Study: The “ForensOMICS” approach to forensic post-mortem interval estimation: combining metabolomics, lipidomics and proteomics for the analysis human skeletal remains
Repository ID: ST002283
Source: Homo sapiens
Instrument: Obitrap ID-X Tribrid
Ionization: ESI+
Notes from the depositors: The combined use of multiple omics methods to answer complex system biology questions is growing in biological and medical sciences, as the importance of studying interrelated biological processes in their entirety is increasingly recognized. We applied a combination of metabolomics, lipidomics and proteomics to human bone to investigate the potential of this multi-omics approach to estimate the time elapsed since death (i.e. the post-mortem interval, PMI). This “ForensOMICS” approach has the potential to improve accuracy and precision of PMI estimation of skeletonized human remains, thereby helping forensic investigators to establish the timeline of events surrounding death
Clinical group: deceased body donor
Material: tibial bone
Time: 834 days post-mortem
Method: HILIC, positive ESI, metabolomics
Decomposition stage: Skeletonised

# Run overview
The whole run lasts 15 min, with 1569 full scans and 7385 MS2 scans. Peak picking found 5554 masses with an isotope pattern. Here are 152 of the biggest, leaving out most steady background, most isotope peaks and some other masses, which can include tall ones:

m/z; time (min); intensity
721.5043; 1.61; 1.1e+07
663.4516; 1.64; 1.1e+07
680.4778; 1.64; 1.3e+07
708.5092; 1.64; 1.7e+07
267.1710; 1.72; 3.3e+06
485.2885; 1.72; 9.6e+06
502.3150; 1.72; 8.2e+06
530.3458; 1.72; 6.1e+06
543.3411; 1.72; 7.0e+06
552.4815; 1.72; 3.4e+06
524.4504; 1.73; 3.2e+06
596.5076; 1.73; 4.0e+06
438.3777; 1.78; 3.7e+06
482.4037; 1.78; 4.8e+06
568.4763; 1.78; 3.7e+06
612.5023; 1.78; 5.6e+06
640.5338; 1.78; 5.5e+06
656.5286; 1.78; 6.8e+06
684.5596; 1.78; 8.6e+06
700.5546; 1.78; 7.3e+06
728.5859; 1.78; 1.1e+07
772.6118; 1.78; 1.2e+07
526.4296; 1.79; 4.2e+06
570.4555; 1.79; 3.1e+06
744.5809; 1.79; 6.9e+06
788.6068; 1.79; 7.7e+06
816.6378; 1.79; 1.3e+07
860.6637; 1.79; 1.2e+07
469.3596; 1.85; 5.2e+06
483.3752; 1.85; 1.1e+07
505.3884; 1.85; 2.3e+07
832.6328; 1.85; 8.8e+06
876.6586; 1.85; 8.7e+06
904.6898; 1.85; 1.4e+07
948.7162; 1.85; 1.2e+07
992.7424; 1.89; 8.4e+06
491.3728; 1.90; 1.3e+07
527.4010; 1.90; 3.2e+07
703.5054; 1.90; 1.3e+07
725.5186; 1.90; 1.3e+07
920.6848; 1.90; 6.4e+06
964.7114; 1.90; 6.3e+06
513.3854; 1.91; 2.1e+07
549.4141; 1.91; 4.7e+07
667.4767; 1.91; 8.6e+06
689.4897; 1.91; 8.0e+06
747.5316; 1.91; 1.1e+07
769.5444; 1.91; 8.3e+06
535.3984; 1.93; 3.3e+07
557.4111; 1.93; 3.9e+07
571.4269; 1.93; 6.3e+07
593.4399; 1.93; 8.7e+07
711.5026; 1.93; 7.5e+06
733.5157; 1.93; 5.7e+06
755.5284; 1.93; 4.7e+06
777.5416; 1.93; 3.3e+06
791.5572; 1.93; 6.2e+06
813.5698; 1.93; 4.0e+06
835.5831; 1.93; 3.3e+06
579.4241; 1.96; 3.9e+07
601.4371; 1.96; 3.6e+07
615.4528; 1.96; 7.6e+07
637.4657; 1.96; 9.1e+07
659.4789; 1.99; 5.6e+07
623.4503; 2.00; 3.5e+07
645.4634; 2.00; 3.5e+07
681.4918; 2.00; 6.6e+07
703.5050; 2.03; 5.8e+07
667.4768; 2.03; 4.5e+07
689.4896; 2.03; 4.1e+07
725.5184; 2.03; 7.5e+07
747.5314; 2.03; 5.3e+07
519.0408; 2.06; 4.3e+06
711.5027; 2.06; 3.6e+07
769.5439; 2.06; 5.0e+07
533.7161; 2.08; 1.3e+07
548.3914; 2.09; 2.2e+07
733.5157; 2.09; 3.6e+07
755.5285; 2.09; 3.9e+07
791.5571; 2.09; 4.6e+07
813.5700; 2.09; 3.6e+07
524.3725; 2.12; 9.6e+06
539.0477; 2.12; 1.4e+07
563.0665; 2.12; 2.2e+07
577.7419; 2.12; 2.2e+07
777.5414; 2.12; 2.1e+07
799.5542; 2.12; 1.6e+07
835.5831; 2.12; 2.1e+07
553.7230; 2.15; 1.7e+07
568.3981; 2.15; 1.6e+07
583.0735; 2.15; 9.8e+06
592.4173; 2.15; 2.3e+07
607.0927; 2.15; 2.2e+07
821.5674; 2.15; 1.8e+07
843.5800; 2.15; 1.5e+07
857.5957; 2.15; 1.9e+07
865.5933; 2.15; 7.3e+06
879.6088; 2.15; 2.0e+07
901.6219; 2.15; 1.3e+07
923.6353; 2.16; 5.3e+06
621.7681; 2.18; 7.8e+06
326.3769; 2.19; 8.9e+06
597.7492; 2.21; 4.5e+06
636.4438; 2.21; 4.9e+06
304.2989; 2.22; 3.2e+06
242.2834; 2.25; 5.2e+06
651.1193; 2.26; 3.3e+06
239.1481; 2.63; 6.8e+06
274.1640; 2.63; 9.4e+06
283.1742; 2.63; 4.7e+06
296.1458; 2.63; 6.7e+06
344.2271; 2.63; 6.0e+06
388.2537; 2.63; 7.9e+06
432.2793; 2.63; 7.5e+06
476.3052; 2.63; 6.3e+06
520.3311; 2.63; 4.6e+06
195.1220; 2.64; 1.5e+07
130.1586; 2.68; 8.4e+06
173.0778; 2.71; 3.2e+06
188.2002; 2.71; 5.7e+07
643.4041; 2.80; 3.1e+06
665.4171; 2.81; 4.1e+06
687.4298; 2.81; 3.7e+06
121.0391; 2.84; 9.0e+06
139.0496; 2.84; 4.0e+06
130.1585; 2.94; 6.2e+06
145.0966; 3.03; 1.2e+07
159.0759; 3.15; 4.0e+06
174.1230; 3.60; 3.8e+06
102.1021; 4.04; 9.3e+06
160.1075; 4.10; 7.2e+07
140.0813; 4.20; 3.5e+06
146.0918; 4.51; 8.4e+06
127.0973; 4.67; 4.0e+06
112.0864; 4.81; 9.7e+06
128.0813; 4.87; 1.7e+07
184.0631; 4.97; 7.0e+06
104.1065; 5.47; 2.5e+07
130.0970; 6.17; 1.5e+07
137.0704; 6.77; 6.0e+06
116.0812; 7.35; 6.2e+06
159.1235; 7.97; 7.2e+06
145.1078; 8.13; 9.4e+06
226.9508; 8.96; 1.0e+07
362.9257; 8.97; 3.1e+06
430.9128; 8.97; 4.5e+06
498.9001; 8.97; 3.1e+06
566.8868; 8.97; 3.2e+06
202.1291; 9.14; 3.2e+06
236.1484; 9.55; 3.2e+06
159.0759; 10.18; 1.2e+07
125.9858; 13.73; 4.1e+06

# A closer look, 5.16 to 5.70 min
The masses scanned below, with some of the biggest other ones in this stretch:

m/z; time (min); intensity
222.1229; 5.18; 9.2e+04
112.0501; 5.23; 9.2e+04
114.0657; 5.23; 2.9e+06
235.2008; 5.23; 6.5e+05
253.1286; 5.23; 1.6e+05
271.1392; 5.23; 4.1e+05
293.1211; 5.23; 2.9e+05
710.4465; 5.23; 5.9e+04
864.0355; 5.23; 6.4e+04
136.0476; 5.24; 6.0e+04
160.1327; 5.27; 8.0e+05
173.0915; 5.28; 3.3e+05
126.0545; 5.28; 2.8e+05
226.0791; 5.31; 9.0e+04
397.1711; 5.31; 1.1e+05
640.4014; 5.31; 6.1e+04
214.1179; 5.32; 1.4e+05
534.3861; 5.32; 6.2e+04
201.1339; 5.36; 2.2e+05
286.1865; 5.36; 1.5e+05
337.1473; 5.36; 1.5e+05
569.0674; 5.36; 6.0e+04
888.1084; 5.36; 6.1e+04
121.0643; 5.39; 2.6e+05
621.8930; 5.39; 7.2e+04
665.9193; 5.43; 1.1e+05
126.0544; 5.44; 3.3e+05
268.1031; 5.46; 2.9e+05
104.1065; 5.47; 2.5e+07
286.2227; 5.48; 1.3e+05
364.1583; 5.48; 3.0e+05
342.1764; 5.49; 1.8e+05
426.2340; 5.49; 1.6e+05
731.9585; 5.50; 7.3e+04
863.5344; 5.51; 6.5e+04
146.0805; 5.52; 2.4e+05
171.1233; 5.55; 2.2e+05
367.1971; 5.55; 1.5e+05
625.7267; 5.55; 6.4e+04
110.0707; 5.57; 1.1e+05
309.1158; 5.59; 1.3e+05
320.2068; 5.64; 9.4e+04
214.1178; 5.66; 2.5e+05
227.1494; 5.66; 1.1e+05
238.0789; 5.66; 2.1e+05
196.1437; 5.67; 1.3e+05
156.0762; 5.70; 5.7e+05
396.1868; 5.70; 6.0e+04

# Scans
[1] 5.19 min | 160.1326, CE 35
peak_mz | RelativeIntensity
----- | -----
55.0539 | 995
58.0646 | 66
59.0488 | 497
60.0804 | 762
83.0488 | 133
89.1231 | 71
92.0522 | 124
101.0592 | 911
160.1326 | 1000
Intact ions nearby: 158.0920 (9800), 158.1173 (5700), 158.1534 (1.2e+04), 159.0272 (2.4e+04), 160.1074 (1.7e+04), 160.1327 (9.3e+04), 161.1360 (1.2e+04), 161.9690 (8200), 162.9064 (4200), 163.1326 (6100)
Ion formula C8H18NO2+; adduct and structure open. May be an in-source fragment.
Peaks: 160.1326 C8H18NO2+ (precursor) | 101.0592 C5H9O2+ (loss of C3H9N) | 83.0488 C5H7O+ | 60.0804 C3H10N+ (loss of C5H8O2) | 59.0488 C3H7O+ (loss of C5H11NO) | 58.0646 C3H8N+ (loss of C5H10O2) | 55.0539 C4H7+ (loss of C4H11NO2)

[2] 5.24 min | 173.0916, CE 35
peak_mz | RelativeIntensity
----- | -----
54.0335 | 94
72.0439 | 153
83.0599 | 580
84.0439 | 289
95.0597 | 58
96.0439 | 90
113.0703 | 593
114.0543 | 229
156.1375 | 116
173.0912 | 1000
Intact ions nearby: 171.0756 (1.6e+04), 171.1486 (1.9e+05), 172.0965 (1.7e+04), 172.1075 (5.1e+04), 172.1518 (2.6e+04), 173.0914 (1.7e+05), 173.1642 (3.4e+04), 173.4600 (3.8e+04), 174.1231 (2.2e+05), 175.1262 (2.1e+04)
C7H13N2O3+; most likely C7H12N2O3 as [M+H]+. No structure assigned.
Structure candidates for C7H12N2O3 [M+H]+, most likely first: COC(=O)C1N=C(C)NCC1O (in silico) (12%) | other (88%)
Peaks: 173.0912 C7H13N2O3+ (precursor) | 114.0543 C5H8NO2+ (loss of C2H5NO) | 113.0703 C5H9N2O+ (loss of C2H4O2) | 96.0439 C5H6NO+ (loss of C2H7NO2) | 95.0597 C5H7N2+ (loss of C2H6O3) | 84.0439 C4H6NO+ (loss of C3H7NO2) | 83.0599 C4H7N2+ (loss of C3H6O3) | 72.0439 C3H6NO+ (loss of C4H7NO2) | 54.0335 C3H4N+ (loss of C4H9NO3)

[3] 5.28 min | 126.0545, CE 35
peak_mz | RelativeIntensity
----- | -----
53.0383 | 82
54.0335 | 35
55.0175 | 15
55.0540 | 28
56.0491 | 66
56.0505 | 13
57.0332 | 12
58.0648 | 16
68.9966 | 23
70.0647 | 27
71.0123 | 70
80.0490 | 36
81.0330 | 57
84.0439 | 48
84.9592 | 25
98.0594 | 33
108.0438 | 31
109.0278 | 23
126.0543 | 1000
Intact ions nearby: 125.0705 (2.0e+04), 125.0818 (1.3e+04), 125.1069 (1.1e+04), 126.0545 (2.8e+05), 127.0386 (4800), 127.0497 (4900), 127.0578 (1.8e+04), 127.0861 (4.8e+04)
C6H8NO2+; most likely C6H7NO2 as [M+H]+. No structure assigned.
Structure candidates for C6H7NO2 [M+H]+, most likely first: 2-methyl-4H-1,4-oxazepin-5-one, CC1=CNC(=O)C=CO1 (6%) | Cc1occc(=O)c1N (in silico) (4%) | Cc1c(N)occc1=O (in silico) (3%) | other (87%)
Peaks: 126.0543 C6H8NO2+ (precursor) | 109.0278 C6H5O2+ (loss of NH3) | 108.0438 C6H6NO+ (loss of H2O) | 98.0594 C5H8NO+ (loss of CO) | 84.0439 C4H6NO+ (loss of C2H2O) | 81.0330 C5H5O+ (loss of CH3NO) | 80.0490 C5H6N+ (loss of CH2O2) | 71.0123 C3H3O2+ (loss of C3H5N) | 70.0647 C4H8N+ (loss of C2O2) | 68.9966 C3HO2+ (loss of C3H7N) | 57.0332 C3H5O+ (loss of C3H3NO) | 56.0491 C3H6N+ (loss of C3H2O2) | 55.0540 C4H7+ (loss of C2HNO2) | 55.0175 C3H3O+ (loss of C3H5NO) | 54.0335 C3H4N+ (loss of C3H4O2) | 53.0383 C4H5+ (loss of C2H3NO2)

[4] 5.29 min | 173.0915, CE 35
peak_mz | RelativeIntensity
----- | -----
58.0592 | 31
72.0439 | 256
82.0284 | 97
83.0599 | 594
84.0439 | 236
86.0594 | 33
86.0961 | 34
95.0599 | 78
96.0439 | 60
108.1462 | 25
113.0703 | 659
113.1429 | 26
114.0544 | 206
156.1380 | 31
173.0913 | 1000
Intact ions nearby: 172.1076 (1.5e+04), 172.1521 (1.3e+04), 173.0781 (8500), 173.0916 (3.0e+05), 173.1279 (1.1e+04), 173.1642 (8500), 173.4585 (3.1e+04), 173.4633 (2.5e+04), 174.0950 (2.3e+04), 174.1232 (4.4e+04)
C7H13N2O3+; most likely C7H12N2O3 as [M+H]+. No structure assigned.
Structure candidates for C7H12N2O3 [M+H]+, most likely first: COC(=O)C1N=C(C)NCC1O (in silico) (12%) | other (88%)
Peaks: 173.0913 C7H13N2O3+ (precursor) | 114.0544 C5H8NO2+ (loss of C2H5NO) | 113.0703 C5H9N2O+ (loss of C2H4O2) | 96.0439 C5H6NO+ (loss of C2H7NO2) | 95.0599 C5H7N2+ (loss of C2H6O3) | 86.0961 C5H12N+ (loss of C2HNO3) | 86.0594 C4H8NO+ (loss of C3H5NO2) | 84.0439 C4H6NO+ (loss of C3H7NO2) | 83.0599 C4H7N2+ (loss of C3H6O3) | 82.0284 C4H4NO+ (loss of C3H9NO2) | 72.0439 C3H6NO+ (loss of C4H7NO2)

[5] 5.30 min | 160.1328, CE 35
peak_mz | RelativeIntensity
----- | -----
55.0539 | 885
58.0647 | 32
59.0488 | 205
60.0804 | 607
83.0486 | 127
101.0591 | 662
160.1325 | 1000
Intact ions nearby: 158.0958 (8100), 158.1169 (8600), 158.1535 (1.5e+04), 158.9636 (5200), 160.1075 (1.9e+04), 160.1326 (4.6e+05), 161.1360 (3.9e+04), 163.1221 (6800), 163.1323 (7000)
Ion formula C8H18NO2+; adduct and structure open. May be an in-source fragment.
Peaks: 160.1325 C8H18NO2+ (precursor) | 101.0591 C5H9O2+ (loss of C3H9N) | 83.0486 C5H7O+ | 60.0804 C3H10N+ (loss of C5H8O2) | 59.0488 C3H7O+ (loss of C5H11NO) | 55.0539 C4H7+ (loss of C4H11NO2)

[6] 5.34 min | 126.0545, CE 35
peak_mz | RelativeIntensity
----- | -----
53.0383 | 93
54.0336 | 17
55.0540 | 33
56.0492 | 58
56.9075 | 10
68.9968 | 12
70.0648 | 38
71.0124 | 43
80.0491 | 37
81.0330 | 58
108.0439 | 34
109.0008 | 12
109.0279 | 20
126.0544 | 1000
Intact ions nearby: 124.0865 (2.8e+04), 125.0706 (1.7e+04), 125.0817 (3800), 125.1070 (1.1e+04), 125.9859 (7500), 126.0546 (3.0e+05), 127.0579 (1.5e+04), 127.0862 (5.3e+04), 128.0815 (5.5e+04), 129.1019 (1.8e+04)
C6H8NO2+; most likely C6H7NO2 as [M+H]+. No structure assigned.
Structure candidates for C6H7NO2 [M+H]+, most likely first: 2-methyl-4H-1,4-oxazepin-5-one, CC1=CNC(=O)C=CO1 (6%) | Cc1occc(=O)c1N (in silico) (4%) | Cc1c(N)occc1=O (in silico) (3%) | other (87%)
Peaks: 126.0544 C6H8NO2+ (precursor) | 109.0279 C6H5O2+ (loss of NH3) | 108.0439 C6H6NO+ (loss of H2O) | 81.0330 C5H5O+ (loss of CH3NO) | 80.0491 C5H6N+ (loss of CH2O2) | 71.0124 C3H3O2+ (loss of C3H5N) | 70.0648 C4H8N+ (loss of C2O2) | 68.9968 C3HO2+ (loss of C3H7N) | 56.0492 C3H6N+ (loss of C3H2O2) | 55.0540 C4H7+ (loss of C2HNO2) | 54.0336 C3H4N+ (loss of C3H4O2) | 53.0383 C4H5+ (loss of C2H3NO2)

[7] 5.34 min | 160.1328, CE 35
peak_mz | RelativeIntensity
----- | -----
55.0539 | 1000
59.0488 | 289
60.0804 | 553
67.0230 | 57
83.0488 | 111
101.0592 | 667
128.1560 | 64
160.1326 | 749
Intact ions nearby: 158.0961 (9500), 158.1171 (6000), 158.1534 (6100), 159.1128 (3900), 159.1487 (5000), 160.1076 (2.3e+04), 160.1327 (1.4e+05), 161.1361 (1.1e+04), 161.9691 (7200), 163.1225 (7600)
Ion formula C8H18NO2+; adduct and structure open. May be an in-source fragment.
Peaks: 160.1326 C8H18NO2+ (precursor) | 101.0592 C5H9O2+ (loss of C3H9N) | 83.0488 C5H7O+ | 60.0804 C3H10N+ (loss of C5H8O2) | 59.0488 C3H7O+ (loss of C5H11NO) | 55.0539 C4H7+ (loss of C4H11NO2)

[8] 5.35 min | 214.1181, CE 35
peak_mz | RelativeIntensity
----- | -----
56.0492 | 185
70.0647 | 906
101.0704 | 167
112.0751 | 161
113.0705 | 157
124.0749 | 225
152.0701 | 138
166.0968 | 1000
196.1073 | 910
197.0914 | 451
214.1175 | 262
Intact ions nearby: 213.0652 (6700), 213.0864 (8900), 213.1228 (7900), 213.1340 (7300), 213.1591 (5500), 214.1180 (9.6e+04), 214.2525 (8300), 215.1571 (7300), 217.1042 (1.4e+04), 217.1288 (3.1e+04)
C9H16N3O3+; most likely C9H15N3O3 as [M+H]+. No structure assigned.
Peaks: 214.1175 C9H16N3O3+ (precursor) | 197.0914 C9H13N2O3+ (loss of NH3) | 196.1073 C9H14N3O2+ (loss of H2O) | 166.0968 C8H12N3O+ (loss of CH4O2) | 152.0701 C8H10NO2+ (loss of CH6N2O) | 124.0749 C7H10NO+ (loss of C2H6N2O2) | 113.0705 C5H9N2O+ (loss of C4H7NO2) | 112.0751 C6H10NO+ (loss of C3H6N2O2) | 101.0704 C4H9N2O+ (loss of C5H7NO2) | 70.0647 C4H8N+ (loss of C5H8N2O3) | 56.0492 C3H6N+ (loss of C6H10N2O3)

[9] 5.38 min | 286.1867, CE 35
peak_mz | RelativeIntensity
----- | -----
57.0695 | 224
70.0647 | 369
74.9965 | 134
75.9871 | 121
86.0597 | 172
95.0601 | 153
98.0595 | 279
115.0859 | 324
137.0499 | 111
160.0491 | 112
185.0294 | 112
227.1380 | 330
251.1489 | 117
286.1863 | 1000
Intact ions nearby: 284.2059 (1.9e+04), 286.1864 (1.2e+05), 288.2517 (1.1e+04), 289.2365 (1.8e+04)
Tentative composition C12H24N5O3+. This scan alone may not settle the call.
Peaks: 286.1863 C12H24N5O3+ (precursor) | 251.1489 C12H19N4O2+ (loss of H2O + NH3) | 227.1380 C11H19N2O3+ (loss of CH5N3) | 115.0859 C5H11N2O+ (loss of C7H13N3O2) | 98.0595 C5H8NO+ (loss of C7H16N4O2) | 95.0601 C5H7N2+ (loss of C7H17N3O3) | 86.0597 C4H8NO+ | 70.0647 C4H8N+ | 57.0695 C4H9+

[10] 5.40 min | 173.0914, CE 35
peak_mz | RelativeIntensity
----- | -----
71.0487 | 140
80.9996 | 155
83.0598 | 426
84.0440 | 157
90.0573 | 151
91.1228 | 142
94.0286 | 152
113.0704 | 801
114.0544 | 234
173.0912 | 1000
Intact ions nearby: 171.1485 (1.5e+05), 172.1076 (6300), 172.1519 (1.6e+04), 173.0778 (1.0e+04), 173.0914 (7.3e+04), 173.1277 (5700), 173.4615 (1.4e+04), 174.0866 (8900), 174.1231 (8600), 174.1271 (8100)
C7H13N2O3+; most likely C7H12N2O3 as [M+H]+. No structure assigned.
Structure candidates for C7H12N2O3 [M+H]+, most likely first: COC(=O)C1N=C(C)NCC1O (in silico) (12%) | other (88%)
Peaks: 173.0912 C7H13N2O3+ (precursor) | 114.0544 C5H8NO2+ (loss of C2H5NO) | 113.0704 C5H9N2O+ (loss of C2H4O2) | 94.0286 C5H4NO+ | 84.0440 C4H6NO+ (loss of C3H7NO2) | 83.0598 C4H7N2+ (loss of C3H6O3) | 71.0487 C4H7O+ (loss of C3H6N2O2)

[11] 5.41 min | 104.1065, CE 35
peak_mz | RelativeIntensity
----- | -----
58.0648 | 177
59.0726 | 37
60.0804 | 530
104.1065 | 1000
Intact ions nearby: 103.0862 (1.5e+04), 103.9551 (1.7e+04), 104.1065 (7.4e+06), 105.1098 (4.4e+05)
Tentatively Choline, C[N+](C)(C)CCO or a related isomer (C5H14NO, [M]+).
Structure candidates for C5H14NO [M]+, most likely first: Choline, C[N+](C)(C)CCO (47%) | other (53%)
Peaks: 104.1065 C5H14NO+ (precursor) | 60.0804 C3H10N+ (loss of C2H4O) | 58.0648 C3H8N+ (loss of C2H6O)

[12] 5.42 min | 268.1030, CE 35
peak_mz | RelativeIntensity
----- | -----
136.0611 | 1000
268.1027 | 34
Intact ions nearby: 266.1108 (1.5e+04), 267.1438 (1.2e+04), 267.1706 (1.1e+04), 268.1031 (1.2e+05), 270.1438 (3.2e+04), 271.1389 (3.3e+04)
Tentative composition C10H14N5O4+.
Structure candidates for C10H13N5O4 [M+H]+, most likely first: 2-(hydroxymethyl)-5-(2-imino-1H-purin-9-yl)oxolane-3,4-diol, N=c1nc2c(c[nH]1)ncn2C1OC(CO)C(O)C1O (14%) | Adenosine, Nc1ncnc2c1ncn2C1OC(CO)C(O)C1O (7%) | Nc1nncc2c1ncn2C1OC(CO)C(O)C1O (4%) | other (75%)
Peaks: 268.1027 C10H14N5O4+ (precursor) | 136.0611 C5H6N5+ (loss of C5H8O4)

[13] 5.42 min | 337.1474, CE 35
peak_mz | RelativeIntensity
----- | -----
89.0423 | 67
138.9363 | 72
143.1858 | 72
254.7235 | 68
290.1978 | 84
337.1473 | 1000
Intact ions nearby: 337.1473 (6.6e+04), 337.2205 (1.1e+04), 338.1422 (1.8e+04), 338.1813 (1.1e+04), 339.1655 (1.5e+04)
Ion formula C13H22N4NaO5+; adduct and structure open. This ion alone may not settle the call.

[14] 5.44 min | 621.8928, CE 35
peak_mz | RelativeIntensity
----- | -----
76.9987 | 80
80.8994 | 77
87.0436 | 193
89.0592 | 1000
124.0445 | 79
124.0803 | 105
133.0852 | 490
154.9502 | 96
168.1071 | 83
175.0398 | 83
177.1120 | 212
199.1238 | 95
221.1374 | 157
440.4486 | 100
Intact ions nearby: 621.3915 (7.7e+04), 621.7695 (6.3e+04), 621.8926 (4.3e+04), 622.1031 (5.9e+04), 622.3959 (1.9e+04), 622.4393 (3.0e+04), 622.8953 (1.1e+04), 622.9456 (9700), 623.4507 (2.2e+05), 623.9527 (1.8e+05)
Not annotated. The spectrum may be mixed.

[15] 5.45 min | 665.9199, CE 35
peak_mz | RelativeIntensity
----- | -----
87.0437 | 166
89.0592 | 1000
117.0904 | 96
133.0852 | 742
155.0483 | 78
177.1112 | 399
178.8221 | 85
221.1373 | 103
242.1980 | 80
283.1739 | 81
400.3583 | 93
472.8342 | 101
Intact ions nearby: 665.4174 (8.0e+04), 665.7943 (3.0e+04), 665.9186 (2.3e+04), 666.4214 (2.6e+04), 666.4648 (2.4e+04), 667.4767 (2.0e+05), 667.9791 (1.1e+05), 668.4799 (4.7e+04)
Not annotated. The spectrum may be mixed.

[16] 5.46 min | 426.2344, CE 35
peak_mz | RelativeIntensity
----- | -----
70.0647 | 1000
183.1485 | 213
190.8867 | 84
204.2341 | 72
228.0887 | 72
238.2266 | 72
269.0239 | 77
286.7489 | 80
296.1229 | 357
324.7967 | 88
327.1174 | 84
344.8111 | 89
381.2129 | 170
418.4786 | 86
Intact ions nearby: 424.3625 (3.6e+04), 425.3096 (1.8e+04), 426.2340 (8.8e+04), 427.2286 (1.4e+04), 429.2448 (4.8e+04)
Losses from the precursor: CH3NO to 381.2129.

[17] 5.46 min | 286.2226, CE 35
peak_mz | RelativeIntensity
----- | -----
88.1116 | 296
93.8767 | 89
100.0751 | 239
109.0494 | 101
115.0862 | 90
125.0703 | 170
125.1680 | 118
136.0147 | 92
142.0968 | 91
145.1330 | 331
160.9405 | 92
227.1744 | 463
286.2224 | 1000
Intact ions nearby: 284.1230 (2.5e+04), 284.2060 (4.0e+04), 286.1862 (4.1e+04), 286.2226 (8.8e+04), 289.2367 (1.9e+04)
Unassigned.

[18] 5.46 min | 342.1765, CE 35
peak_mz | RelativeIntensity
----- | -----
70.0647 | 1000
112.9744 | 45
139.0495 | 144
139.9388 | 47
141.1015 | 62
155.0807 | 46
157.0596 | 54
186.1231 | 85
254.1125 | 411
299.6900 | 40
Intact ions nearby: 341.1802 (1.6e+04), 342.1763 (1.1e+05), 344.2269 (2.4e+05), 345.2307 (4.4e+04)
No confident match or formula.

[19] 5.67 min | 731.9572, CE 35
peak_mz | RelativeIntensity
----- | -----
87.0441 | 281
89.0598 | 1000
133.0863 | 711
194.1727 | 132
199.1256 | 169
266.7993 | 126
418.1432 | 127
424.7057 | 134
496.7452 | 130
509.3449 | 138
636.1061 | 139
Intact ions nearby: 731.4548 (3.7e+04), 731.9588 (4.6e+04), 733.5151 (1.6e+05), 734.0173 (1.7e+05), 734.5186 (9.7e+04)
Not annotated.

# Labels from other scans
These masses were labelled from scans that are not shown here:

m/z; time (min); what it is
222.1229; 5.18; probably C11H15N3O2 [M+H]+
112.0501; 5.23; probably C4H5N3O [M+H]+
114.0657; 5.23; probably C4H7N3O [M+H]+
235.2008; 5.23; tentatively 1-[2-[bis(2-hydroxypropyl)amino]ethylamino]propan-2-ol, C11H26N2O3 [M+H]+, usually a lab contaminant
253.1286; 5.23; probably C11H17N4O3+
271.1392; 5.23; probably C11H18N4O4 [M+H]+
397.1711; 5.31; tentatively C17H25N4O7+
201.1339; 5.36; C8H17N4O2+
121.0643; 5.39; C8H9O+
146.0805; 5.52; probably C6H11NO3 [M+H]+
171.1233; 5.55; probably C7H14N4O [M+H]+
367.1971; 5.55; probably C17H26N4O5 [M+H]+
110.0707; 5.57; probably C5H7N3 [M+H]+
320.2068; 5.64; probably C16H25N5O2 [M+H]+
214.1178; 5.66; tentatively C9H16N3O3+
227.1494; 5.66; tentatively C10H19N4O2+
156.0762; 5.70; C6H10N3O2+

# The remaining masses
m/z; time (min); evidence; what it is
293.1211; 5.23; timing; probably [M+Na]+ of the molecule that gives 271.1392 (C11H18N4O4)
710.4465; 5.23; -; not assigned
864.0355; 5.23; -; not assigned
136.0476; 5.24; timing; probably [M+Na]+ of the molecule that gives 114.0657 (C4H7N3O)
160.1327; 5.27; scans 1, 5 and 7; C8H18NO2+
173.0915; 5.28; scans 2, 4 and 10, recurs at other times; probably C7H12N2O3 [M+H]+ (perhaps background, or a peak's tail)
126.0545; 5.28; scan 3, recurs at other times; probably C6H7NO2 [M+H]+ (perhaps background, or a peak's tail)
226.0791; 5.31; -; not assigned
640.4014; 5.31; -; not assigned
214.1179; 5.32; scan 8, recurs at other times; probably C9H15N3O3 [M+H]+ (perhaps background, or a peak's tail)
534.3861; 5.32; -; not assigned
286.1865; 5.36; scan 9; tentatively C12H24N5O3+
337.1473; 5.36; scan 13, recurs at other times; probably C13H22N4NaO5+ (perhaps background, or a peak's tail)
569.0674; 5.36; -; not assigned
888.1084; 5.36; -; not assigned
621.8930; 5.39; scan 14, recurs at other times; not assigned (perhaps background, or a peak's tail)
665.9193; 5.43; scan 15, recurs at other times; not assigned (perhaps background, or a peak's tail)
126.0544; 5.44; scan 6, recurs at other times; probably C6H7NO2 [M+H]+ (perhaps background, or a peak's tail)
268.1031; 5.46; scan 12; tentatively C10H14N5O4+
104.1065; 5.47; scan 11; tentatively Choline or an isomer, C5H14NO [M]+
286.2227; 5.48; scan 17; not assigned
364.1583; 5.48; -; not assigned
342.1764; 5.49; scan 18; not assigned
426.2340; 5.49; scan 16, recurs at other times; not assigned (perhaps background, or a peak's tail)
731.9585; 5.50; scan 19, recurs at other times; not assigned (perhaps background, or a peak's tail)
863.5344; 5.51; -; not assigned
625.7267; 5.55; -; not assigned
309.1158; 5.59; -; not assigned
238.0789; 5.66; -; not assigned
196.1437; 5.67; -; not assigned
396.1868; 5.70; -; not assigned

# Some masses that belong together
- At 5.23 min, 2 masses probably come from one molecule, C4H7N3O: 114.0657 [M+H]+ and 136.0476 [M+Na]+.
- At 5.23 min, 2 masses probably come from one molecule, C11H18N4O4: 271.1392 [M+H]+ and 293.1211 [M+Na]+.